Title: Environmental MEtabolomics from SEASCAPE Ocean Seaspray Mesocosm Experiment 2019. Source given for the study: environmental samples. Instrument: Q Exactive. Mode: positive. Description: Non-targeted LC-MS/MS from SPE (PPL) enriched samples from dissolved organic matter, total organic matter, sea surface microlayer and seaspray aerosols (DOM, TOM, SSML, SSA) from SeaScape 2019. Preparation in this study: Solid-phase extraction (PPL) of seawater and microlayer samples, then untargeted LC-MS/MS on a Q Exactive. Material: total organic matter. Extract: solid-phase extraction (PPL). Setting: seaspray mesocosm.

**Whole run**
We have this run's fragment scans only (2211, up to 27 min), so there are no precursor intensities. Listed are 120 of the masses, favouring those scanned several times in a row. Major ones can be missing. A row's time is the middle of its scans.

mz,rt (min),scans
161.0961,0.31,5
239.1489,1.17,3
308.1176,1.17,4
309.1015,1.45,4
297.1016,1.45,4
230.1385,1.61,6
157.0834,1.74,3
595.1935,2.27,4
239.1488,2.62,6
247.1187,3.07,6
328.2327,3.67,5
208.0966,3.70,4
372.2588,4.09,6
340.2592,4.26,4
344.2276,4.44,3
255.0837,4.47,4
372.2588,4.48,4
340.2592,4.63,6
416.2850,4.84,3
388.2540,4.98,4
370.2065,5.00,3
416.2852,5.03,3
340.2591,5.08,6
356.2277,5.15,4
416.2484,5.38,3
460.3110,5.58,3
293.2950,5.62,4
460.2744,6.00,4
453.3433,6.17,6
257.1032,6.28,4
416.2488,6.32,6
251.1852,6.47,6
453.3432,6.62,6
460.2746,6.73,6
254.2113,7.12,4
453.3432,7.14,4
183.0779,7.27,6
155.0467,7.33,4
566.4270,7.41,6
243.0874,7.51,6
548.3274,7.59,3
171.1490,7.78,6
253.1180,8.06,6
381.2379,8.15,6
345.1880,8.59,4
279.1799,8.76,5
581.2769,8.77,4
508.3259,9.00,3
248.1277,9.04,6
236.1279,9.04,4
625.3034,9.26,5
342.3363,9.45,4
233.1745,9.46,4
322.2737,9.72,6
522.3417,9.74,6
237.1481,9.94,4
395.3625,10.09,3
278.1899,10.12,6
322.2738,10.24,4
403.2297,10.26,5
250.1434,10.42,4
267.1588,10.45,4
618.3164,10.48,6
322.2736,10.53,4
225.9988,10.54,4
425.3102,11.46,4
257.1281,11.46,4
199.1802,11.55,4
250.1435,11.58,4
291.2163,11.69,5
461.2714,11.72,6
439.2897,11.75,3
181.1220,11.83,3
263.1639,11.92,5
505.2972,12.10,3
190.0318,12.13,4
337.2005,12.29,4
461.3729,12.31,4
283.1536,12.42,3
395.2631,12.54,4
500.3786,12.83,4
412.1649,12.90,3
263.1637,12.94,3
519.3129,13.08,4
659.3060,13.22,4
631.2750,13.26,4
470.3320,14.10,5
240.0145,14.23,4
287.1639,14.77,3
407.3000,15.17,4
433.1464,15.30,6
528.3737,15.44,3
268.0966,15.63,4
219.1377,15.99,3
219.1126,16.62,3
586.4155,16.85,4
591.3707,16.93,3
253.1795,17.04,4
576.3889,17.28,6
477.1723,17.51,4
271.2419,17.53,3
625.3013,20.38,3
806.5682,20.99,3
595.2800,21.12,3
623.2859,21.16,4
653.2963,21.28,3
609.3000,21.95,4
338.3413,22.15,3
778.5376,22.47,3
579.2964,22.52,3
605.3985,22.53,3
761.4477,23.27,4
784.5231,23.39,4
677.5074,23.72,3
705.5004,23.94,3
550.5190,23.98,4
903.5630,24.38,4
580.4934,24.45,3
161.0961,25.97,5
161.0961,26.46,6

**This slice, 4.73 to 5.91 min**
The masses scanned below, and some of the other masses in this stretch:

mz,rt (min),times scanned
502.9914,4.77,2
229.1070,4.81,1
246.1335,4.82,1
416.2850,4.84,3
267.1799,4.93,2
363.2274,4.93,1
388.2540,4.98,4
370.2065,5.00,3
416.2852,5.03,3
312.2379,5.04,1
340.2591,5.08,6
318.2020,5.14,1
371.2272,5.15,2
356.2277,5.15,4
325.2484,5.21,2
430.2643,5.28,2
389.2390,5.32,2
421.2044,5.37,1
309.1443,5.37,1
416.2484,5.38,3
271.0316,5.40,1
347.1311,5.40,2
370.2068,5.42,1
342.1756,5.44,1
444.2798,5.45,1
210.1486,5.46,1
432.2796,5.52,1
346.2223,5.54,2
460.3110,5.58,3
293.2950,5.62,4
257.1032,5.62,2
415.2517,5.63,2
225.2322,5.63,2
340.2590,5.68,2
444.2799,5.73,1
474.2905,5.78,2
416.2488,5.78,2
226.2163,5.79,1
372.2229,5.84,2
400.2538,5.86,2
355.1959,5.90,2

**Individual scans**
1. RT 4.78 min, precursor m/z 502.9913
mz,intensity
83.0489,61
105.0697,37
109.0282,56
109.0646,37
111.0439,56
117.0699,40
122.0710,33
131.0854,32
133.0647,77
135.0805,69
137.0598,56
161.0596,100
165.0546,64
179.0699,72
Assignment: By mass alone: 137.0598 C8H9O2+, 135.0805 C9H11O+, 131.0854 C10H11+, 122.0710 C6H8N3+, 117.0699 C9H9+, 111.0439 C6H7O2+, 109.0646 C7H9O+, 109.0282 C6H5O2+, 105.0697 C8H9+, 83.0489 C5H7O+. Tentative formulas, best first: C15H12NaO18+, score 0.09. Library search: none.

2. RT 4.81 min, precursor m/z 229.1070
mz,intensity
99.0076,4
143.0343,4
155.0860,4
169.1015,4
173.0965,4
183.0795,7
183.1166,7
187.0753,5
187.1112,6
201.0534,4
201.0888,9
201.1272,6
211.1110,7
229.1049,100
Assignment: By mass alone: 99.0076 C4H3O3+. No formula scored well. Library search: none.

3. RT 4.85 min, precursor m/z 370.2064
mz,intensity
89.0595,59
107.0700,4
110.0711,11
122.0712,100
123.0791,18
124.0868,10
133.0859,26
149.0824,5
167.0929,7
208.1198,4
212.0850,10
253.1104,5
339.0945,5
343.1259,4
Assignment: Ion formula probably C15H32NO9+. A better scan would help confirm this.

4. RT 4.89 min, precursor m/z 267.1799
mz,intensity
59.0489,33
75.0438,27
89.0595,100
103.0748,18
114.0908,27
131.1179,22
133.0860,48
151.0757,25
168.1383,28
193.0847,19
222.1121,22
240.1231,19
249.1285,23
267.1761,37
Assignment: Ion C12H27O6+, likely [M+H]+ of C12H26O6; structure open.

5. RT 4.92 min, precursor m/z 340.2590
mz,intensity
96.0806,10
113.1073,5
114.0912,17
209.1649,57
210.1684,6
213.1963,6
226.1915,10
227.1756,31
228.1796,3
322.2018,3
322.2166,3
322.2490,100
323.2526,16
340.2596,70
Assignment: Likely O=C1CCCCCNC(=O)CCCCCNC(=O)CCCCCN1 (C18H33N3O3, [M+H]+). Confidence 0.74. Class: Lactams.
Chance of each structure for C18H33N3O3 [M+H]+:
O=C1CCCCCNC(=O)CCCCCNC(=O)CCCCCN1: 74%
something else: 26%
Peak formulas, by exact mass:
96.0806 C6H10N+
113.1073 C6H13N2+
114.0912 C6H12NO+
209.1649 C12H21N2O+
213.1963 C12H25N2O+
226.1915 C12H24N3O+
227.1756 C12H23N2O2+
322.2490 C18H32N3O2+ (loss of H2O)
340.2596 precursor

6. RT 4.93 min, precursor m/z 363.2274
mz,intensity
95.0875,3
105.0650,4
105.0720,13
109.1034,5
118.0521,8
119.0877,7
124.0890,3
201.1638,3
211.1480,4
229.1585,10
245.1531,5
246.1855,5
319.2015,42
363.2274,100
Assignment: Ion formula probably C20H31N2O4+. Confidence 0.79.
Peak formulas, by exact mass:
105.0650 C3H9N2O2+
118.0521 C7H6N2+•
201.1638 C15H21+
211.1480 C16H19+
229.1585 C16H21O+
245.1531 C16H21O2+
246.1855 C16H24NO+
319.2015 C18H27N2O3+ (loss of C2H4O)
363.2274 precursor

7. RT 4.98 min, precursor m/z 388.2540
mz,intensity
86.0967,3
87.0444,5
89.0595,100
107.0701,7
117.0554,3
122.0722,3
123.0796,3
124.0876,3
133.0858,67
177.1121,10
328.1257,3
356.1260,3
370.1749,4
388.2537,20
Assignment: Likely Octaethylene glycol, OCCOCCOCCOCCOCCOCCOCCOCCO (C16H34O9, [M+NH4]+). Confidence 0.89. Class: Organooxygen compounds.
Chance of each structure for C16H34O9 [M+NH4]+:
Octaethylene glycol, OCCOCCOCCOCCOCCOCCOCCOCCO: 89%
something else: 11%
Peak formulas, by exact mass:
87.0444 C4H7O2+
89.0595 C4H9O2+ (*CCOCCO)
107.0701 C4H11O3+ (*OCCOCCO)
133.0858 C6H13O3+ (*CCOCCOCCO)
177.1121 C8H17O4+ (*CCOCCOCCOCCO)
388.2537 precursor

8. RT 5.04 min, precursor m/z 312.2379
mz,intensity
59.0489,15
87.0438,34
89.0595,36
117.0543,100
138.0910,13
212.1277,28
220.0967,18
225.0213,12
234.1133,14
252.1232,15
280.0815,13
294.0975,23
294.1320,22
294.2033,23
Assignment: By mass alone: 89.0595 C4H9O2+, 87.0438 C4H7O2+, 59.0489 C3H7O+. Commonly read as 89.0595 (polyethylene glycol unit), though other structures fit. No formula scored well. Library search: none.

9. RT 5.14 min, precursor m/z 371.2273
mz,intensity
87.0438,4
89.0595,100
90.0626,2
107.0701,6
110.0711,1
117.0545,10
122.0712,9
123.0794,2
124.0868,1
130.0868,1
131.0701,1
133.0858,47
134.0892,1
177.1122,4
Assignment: Likely Octaethylene glycol, OCCOCCOCCOCCOCCOCCOCCOCCO (C16H34O9, [M+H]+). Confidence 0.77. Class: Organooxygen compounds.
Chance of each structure for C16H34O9 [M+H]+:
Octaethylene glycol, OCCOCCOCCOCCOCCOCCOCCOCCO: 77%
something else: 23%
Peak formulas, by exact mass:
87.0438 C4H7O2+
89.0595 C4H9O2+ (*CCOCCO)
107.0701 C4H11O3+ (*OCCOCCO)
117.0545 C5H9O3+
133.0858 C6H13O3+ (*CCOCCOCCO)
177.1122 C8H17O4+ (*CCOCCOCCOCCO)

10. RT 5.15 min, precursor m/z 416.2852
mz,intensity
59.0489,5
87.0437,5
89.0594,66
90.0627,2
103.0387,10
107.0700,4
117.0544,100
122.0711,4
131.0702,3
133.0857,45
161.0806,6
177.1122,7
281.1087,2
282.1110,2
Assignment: Ion C18H42NO9+, likely [M+NH4]+ of C18H38O9; structure open. Confidence 0.84.
Peak formulas, by exact mass:
59.0489 C3H7O+
87.0437 C4H7O2+
89.0594 C4H9O2+
103.0387 C4H7O3+
107.0700 C4H11O3+
117.0544 C5H9O3+
133.0857 C6H13O3+
161.0806 C7H13O4+
177.1122 C8H17O4+

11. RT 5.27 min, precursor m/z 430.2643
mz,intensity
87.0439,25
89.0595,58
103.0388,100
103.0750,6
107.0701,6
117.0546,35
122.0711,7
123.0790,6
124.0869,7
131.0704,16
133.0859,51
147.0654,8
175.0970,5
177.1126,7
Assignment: [M+NH4]+ of C18H36O10; best candidate, uncertain: CCOC(=O)COCCOCCOCCOCCOCCOCCOCCO. Confidence 0.67. Class: Carboxylic acids and derivatives.
Chance of each structure for C18H36O10 [M+NH4]+:
CCOC(=O)COCCOCCOCCOCCOCCOCCOCCO: 67%
COC(=O)CCOCCOCCOCCOCCOCCOCCOCCO: 5%
something else: 28%
Peak formulas, by exact mass:
87.0439 C4H7O2+
89.0595 C4H9O2+
103.0388 C4H7O3+
103.0750 C5H11O2+
107.0701 C4H11O3+
117.0546 C5H9O3+
131.0704 C6H11O3+
133.0859 C6H13O3+
147.0654 C6H11O4+
175.0970 C8H15O4+
177.1126 C8H17O4+

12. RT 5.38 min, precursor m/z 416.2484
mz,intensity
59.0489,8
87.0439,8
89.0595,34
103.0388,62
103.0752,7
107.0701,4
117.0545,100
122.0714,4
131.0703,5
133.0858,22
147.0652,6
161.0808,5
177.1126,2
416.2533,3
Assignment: [M+NH4]+ of C17H34O10; best candidate, uncertain: COC(=O)COCCOCCOCCOCCOCCOCCOCCO. Confidence 0.69. Class: Carboxylic acids and derivatives.
Chance of each structure for C17H34O10 [M+NH4]+:
COC(=O)COCCOCCOCCOCCOCCOCCOCCO: 69%
O=C(O)CCOCCOCCOCCOCCOCCOCCOCCO: 4%
something else: 27%
Peak formulas, by exact mass:
59.0489 C3H7O+
87.0439 C4H7O2+
89.0595 C4H9O2+
103.0388 C4H7O3+
103.0752 C5H11O2+
117.0545 C5H9O3+
131.0703 C6H11O3+
133.0858 C6H13O3+
147.0652 C6H11O4+
161.0808 C7H13O4+
416.2533 precursor

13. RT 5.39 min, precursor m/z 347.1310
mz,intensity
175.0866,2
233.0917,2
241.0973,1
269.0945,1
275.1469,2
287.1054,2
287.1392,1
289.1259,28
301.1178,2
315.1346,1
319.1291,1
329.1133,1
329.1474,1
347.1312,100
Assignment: Ion formula probably C13H24NaO9+. Confidence 0.65.
Chance of each structure for C13H24O9 [M+Na]+:
COC(=O)COCCOCCOCCOCCOCC(=O)O: 46%
something else: 54%
Peak formulas, by exact mass:
275.1469 C11H24NaO6+ (loss of C2O3)
289.1259 C11H22NaO7+ (loss of C2H2O2)
347.1312 precursor

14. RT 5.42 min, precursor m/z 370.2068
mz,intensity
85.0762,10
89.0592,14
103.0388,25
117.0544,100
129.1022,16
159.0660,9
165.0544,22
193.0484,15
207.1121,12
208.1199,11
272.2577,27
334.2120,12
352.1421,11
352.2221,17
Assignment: Ion C15H32NO9+, likely [M+NH4]+ of C15H28O9; structure open. Confidence 0.89. Class: Carboxylic acids and derivatives. A better scan would help confirm this.
Peak formulas, by exact mass:
89.0592 C4H9O2+
103.0388 C4H7O3+
117.0544 C5H9O3+
159.0660 C7H11O4+
165.0544 C9H9O3+
193.0484 C10H9O4+

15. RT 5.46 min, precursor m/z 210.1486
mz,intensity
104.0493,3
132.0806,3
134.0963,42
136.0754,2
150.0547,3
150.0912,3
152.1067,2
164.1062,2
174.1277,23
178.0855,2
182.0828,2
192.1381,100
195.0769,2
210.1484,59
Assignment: Likely 1-[N-(2-hydroxypropyl)anilino]propan-2-ol, CC(O)CN(CC(C)O)c1ccccc1 (C12H19NO2, [M+H]+). Confidence 0.71. Class: Organonitrogen compounds.
Chance of each structure for C12H19NO2 [M+H]+:
1-[N-(2-hydroxypropyl)anilino]propan-2-ol, CC(O)CN(CC(C)O)c1ccccc1: 71%
1-[2-(2-hydroxypropylamino)phenyl]propan-2-ol, CC(O)CNc1ccccc1CC(C)O: 4%
something else: 25%
Peak formulas, by exact mass:
134.0963 C9H12N+ (loss of C3H8O2)
174.1277 C12H16N+ (loss of 2 H2O)
192.1381 C12H18NO+ (loss of H2O)
210.1484 precursor

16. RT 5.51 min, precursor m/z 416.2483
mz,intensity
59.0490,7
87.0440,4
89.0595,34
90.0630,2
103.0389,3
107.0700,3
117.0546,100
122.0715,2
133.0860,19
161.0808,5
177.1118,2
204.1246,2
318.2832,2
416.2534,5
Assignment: Likely COC(=O)COCCOCCOCCOCCOCCOCCOCCO (C17H34O10, [M+NH4]+). Confidence 0.70. Class: Carboxylic acids and derivatives.
Chance of each structure for C17H34O10 [M+NH4]+:
COC(=O)COCCOCCOCCOCCOCCOCCOCCO: 70%
O=C(O)CCOCCOCCOCCOCCOCCOCCOCCO: 4%
something else: 26%
Peak formulas, by exact mass:
59.0490 C3H7O+
87.0440 C4H7O2+
89.0595 C4H9O2+ (*CCOCCO)
117.0546 C5H9O3+
133.0860 C6H13O3+ (*CCOCCOCCO)
161.0808 C7H13O4+
416.2534 precursor

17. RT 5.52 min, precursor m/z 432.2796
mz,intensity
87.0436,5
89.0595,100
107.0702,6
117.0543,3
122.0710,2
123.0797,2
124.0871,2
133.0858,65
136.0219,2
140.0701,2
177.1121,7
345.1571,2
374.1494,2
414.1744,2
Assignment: Likely Nonaethylene glycol, OCCOCCOCCOCCOCCOCCOCCOCCOCCO (C18H38O10, [M+NH4]+). Confidence 0.85. Class: Organooxygen compounds.
Chance of each structure for C18H38O10 [M+NH4]+:
Nonaethylene glycol, OCCOCCOCCOCCOCCOCCOCCOCCOCCO: 85%
something else: 15%
Peak formulas, by exact mass:
87.0436 C4H7O2+
89.0595 C4H9O2+ (*CCOCCO)
107.0702 C4H11O3+ (*OCCOCCO)
133.0858 C6H13O3+ (*CCOCCOCCO)
177.1121 C8H17O4+ (*CCOCCOCCOCCO)

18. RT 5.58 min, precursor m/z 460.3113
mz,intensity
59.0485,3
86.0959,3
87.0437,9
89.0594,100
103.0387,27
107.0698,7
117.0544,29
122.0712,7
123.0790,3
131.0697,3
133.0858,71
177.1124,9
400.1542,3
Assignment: [M+NH4]+ of C20H42O10; best candidate, uncertain: PEG-10EO, CCOCCOCCOCCOCCOCCOCCOCCOCCOCCO. Confidence 0.51. Class: Organooxygen compounds.
Chance of each structure for C20H42O10 [M+NH4]+:
PEG-10EO, CCOCCOCCOCCOCCOCCOCCOCCOCCOCCO: 51%
something else: 49%
Peak formulas, by exact mass:
87.0437 C4H7O2+
89.0594 C4H9O2+
103.0387 C4H7O3+
107.0698 C4H11O3+
117.0544 C5H9O3+
133.0858 C6H13O3+
177.1124 C8H17O4+

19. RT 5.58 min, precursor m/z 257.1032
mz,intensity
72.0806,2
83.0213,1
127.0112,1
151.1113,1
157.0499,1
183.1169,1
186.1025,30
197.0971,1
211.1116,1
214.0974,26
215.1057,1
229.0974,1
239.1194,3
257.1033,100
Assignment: Likely Lumiflavin, Cc1cc2nc3c(O)nc(=O)nc-3n(C)c2cc1C (C13H12N4O2, [M+H]+). Confidence 0.79. Class: Pteridines and derivatives.
Chance of each structure for C13H12N4O2 [M+H]+:
Lumiflavin, Cc1cc2nc3c(O)nc(=O)nc-3n(C)c2cc1C: 79%
something else: 21%
Peak formulas, by exact mass:
186.1025 C11H12N3+ (loss of C2HNO2)
214.0974 C12H12N3O+ (loss of HNCO)
257.1033 precursor

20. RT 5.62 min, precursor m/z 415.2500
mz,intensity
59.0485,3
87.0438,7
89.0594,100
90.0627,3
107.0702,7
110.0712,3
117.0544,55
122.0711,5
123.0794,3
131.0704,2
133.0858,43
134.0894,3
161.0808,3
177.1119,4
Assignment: By mass alone: 133.0858 C6H13O3+, 117.0544 C5H9O3+, 107.0702 C4H11O3+, 89.0594 C4H9O2+, 87.0438 C4H7O2+. Commonly read as 133.0858 (polyethylene glycol unit), 89.0594 (polyethylene glycol unit), though other structures fit. Tentative formulas, best first: C22H39O5S+, score 0.09. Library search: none.

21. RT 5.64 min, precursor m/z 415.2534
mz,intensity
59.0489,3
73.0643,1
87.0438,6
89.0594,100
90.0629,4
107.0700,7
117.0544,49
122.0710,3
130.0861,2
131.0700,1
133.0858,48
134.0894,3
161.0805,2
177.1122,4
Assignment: Likely Nonaethylene glycol, OCCOCCOCCOCCOCCOCCOCCOCCOCCO (C18H38O10, [M+H]+). Confidence 0.79. Class: Organooxygen compounds.
Chance of each structure for C18H38O10 [M+H]+:
Nonaethylene glycol, OCCOCCOCCOCCOCCOCCOCCOCCOCCO: 79%
something else: 21%
Peak formulas, by exact mass:
87.0438 C4H7O2+
89.0594 C4H9O2+ (*CCOCCO)
107.0700 C4H11O3+ (*OCCOCCO)
117.0544 C5H9O3+
133.0858 C6H13O3+ (*CCOCCOCCO)

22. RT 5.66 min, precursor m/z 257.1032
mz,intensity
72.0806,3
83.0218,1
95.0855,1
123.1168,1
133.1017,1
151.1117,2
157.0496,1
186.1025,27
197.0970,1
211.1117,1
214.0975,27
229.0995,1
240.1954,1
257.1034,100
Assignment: Likely Lumiflavin, Cc1cc2nc3c(O)nc(=O)nc-3n(C)c2cc1C (C13H12N4O2, [M+H]+). Confidence 0.79. Class: Pteridines and derivatives.
Chance of each structure for C13H12N4O2 [M+H]+:
Lumiflavin, Cc1cc2nc3c(O)nc(=O)nc-3n(C)c2cc1C: 79%
something else: 21%
Peak formulas, by exact mass:
186.1025 C11H12N3+ (loss of C2HNO2)
214.0975 C12H12N3O+ (loss of HNCO)
257.1034 precursor

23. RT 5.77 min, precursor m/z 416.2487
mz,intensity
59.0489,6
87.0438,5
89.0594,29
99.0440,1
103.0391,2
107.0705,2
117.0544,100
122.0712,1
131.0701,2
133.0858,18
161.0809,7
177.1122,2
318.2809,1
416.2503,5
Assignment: Likely COC(=O)COCCOCCOCCOCCOCCOCCOCCO (C17H34O10, [M+NH4]+). Confidence 0.70. Class: Carboxylic acids and derivatives.
Chance of each structure for C17H34O10 [M+NH4]+:
COC(=O)COCCOCCOCCOCCOCCOCCOCCO: 70%
O=C(O)CCOCCOCCOCCOCCOCCOCCOCCO: 4%
something else: 26%
Peak formulas, by exact mass:
59.0489 C3H7O+
87.0438 C4H7O2+
89.0594 C4H9O2+ (*CCOCCO)
117.0544 C5H9O3+
133.0858 C6H13O3+ (*CCOCCOCCO)
161.0809 C7H13O4+
416.2503 precursor

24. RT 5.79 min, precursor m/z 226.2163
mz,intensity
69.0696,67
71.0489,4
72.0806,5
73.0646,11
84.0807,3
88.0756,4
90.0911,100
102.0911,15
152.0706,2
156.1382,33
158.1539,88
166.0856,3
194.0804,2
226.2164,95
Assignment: Ion C14H28NO+, likely [M+H]+ of C14H27NO; structure open. Confidence 0.89.
Peak formulas, by exact mass:
69.0696 C5H9+
72.0806 C4H10N+
73.0646 C4H9O+
90.0911 C4H12NO+
102.0911 C5H12NO+
156.1382 C9H18NO+ (loss of C5H10)
158.1539 C9H20NO+ (loss of C5H8)
226.2164 precursor

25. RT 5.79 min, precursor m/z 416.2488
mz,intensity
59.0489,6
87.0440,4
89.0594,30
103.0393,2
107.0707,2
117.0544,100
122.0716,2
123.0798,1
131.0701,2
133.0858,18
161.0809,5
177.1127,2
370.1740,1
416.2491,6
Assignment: Likely COC(=O)COCCOCCOCCOCCOCCOCCOCCO (C17H34O10, [M+NH4]+). Confidence 0.70. Class: Carboxylic acids and derivatives.
Chance of each structure for C17H34O10 [M+NH4]+:
COC(=O)COCCOCCOCCOCCOCCOCCOCCO: 70%
O=C(O)CCOCCOCCOCCOCCOCCOCCOCCO: 4%
something else: 26%
Peak formulas, by exact mass:
59.0489 C3H7O+
89.0594 C4H9O2+ (*CCOCCO)
117.0544 C5H9O3+
133.0858 C6H13O3+ (*CCOCCOCCO)
161.0809 C7H13O4+
416.2491 precursor

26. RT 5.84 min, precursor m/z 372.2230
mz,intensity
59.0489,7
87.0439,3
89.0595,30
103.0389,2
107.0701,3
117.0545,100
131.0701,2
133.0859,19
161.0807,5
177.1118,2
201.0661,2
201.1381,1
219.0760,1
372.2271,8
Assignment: Likely COC(=O)COCCOCCOCCOCCOCCOCCO (C15H30O9, [M+NH4]+). Confidence 0.73. Class: Carboxylic acids and derivatives.
Chance of each structure for C15H30O9 [M+NH4]+:
COC(=O)COCCOCCOCCOCCOCCOCCO: 73%
O=C(O)CCOCCOCCOCCOCCOCCOCCO: 5%
something else: 22%
Peak formulas, by exact mass:
59.0489 C3H7O+
89.0595 C4H9O2+ (*CCOCCO)
117.0545 C5H9O3+
133.0859 C6H13O3+ (*CCOCCOCCO)
161.0807 C7H13O4+

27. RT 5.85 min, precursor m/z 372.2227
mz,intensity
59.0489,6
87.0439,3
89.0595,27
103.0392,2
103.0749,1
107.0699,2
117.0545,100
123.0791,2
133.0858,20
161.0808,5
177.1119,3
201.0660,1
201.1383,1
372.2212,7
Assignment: Likely COC(=O)COCCOCCOCCOCCOCCOCCO (C15H30O9, [M+NH4]+). Confidence 0.73. Class: Carboxylic acids and derivatives.
Chance of each structure for C15H30O9 [M+NH4]+:
COC(=O)COCCOCCOCCOCCOCCOCCO: 73%
O=C(O)CCOCCOCCOCCOCCOCCOCCO: 5%
something else: 22%
Peak formulas, by exact mass:
59.0489 C3H7O+
89.0595 C4H9O2+ (*CCOCCO)
117.0545 C5H9O3+
133.0858 C6H13O3+ (*CCOCCOCCO)
161.0808 C7H13O4+
372.2212 precursor

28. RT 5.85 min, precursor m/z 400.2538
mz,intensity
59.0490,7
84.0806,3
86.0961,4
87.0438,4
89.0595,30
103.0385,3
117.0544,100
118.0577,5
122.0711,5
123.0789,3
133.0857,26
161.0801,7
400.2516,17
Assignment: Ion C17H38NO9+, likely [M+NH4]+ of C17H34O9; structure open. Confidence 0.86. Class: Carboxylic acids and derivatives.
Chance of each structure for C17H34O9 [M+NH4]+:
CCOCCOCCOCCOCCOCCOCCOCC(=O)OC: 50%
CCOC(=O)CCOCCOCCOCCOCCOCCOCCO: 14%
something else: 36%
Peak formulas, by exact mass:
59.0490 C3H7O+
87.0438 C4H7O2+
89.0595 C4H9O2+
117.0544 C5H9O3+
133.0857 C6H13O3+
161.0801 C7H13O4+
400.2516 precursor

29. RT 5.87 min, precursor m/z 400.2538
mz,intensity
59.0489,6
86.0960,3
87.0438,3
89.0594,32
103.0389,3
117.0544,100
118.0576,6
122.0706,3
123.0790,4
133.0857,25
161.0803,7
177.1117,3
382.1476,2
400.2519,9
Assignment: Ion C17H38NO9+, likely [M+NH4]+ of C17H34O9; structure open. Confidence 0.86. Class: Carboxylic acids and derivatives.
Chance of each structure for C17H34O9 [M+NH4]+:
CCOCCOCCOCCOCCOCCOCCOCC(=O)OC: 50%
CCOC(=O)CCOCCOCCOCCOCCOCCOCCO: 14%
something else: 36%
Peak formulas, by exact mass:
59.0489 C3H7O+
89.0594 C4H9O2+
117.0544 C5H9O3+
133.0857 C6H13O3+
161.0803 C7H13O4+
400.2519 precursor

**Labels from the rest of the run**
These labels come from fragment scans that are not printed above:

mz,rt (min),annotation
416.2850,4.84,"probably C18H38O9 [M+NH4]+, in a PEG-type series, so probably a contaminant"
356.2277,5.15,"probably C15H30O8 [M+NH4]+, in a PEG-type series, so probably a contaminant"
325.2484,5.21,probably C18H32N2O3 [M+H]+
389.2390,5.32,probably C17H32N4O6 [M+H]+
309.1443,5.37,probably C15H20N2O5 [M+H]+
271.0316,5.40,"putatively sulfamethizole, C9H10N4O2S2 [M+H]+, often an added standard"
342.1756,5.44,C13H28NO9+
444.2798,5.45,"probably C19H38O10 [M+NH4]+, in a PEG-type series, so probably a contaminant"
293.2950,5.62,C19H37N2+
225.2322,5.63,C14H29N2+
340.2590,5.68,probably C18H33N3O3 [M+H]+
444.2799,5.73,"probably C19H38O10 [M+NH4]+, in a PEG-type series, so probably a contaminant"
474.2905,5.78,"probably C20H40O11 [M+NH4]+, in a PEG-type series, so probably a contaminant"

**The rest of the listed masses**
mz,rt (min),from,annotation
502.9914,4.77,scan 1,unassigned
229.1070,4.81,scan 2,unassigned
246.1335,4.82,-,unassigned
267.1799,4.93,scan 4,probably C12H26O6 [M+H]+
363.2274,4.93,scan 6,tentatively C20H31N2O4+
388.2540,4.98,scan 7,"likely Octaethylene glycol, C16H34O9 [M+NH4]+, usually a lab contaminant"
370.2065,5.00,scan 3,tentatively C15H32NO9+
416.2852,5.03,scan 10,"probably C18H38O9 [M+NH4]+, in a PEG-type series, so probably a contaminant"
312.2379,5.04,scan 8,unassigned
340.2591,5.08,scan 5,"likely O=C1CCCCCNC(=O)CCCCCNC(=O)CCCCCN1, C18H33N3O3 [M+H]+, usually a lab contaminant"
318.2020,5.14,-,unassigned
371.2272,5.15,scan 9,"likely Octaethylene glycol, C16H34O9 [M+H]+, usually a lab contaminant"
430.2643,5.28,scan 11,"tentatively CCOC(=O)COCCOCCOCCOCCOCCOCCOCCO, C18H36O10 [M+NH4]+, usually a lab contaminant"
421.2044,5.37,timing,"probably [M+Na]+ of the molecule that gives 416.2484 (likely COC(=O)COCCOCCOCCOCCOCCOCCOCCO), usually a lab contaminant"
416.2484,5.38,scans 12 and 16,"likely COC(=O)COCCOCCOCCOCCOCCOCCOCCO, C17H34O10 [M+NH4]+, usually a lab contaminant"
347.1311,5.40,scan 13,tentatively C13H24NaO9+
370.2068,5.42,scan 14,probably C15H28O9 [M+NH4]+
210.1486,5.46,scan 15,"likely 1-[N-(2-hydroxypropyl)anilino]propan-2-ol, C12H19NO2 [M+H]+, usually a lab contaminant"
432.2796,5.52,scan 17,"likely Nonaethylene glycol, C18H38O10 [M+NH4]+, usually a lab contaminant"
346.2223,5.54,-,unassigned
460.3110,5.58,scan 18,"tentatively PEG-10EO, C20H42O10 [M+NH4]+, usually a lab contaminant"
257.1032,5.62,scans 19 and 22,"likely Lumiflavin, C13H12N4O2 [M+H]+"
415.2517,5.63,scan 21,"likely Nonaethylene glycol, C18H38O10 [M+H]+, usually a lab contaminant"
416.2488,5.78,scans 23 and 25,"likely COC(=O)COCCOCCOCCOCCOCCOCCOCCO, C17H34O10 [M+NH4]+, usually a lab contaminant"
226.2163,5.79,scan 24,probably C14H27NO [M+H]+
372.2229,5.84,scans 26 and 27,"likely COC(=O)COCCOCCOCCOCCOCCOCCO, C15H30O9 [M+NH4]+, usually a lab contaminant"
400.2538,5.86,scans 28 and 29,"probably C17H34O9 [M+NH4]+, in a PEG-type series, so probably a contaminant"
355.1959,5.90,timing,"probably [M+H]+ of the molecule that gives 372.2229 (likely COC(=O)COCCOCCOCCOCCOCCOCCO), usually a lab contaminant"

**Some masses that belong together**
- At 5.38 min, 2 masses probably come from one molecule, likely COC(=O)COCCOCCOCCOCCOCCOCCOCCO (C17H34O10), usually a lab contaminant: 416.2484 [M+NH4]+ and 421.2044 [M+Na]+.
- At 5.84 min, 2 masses probably come from one molecule, likely COC(=O)COCCOCCOCCOCCOCCOCCO (C15H30O9), usually a lab contaminant: 372.2229 [M+NH4]+ and 355.1959 [M+H]+.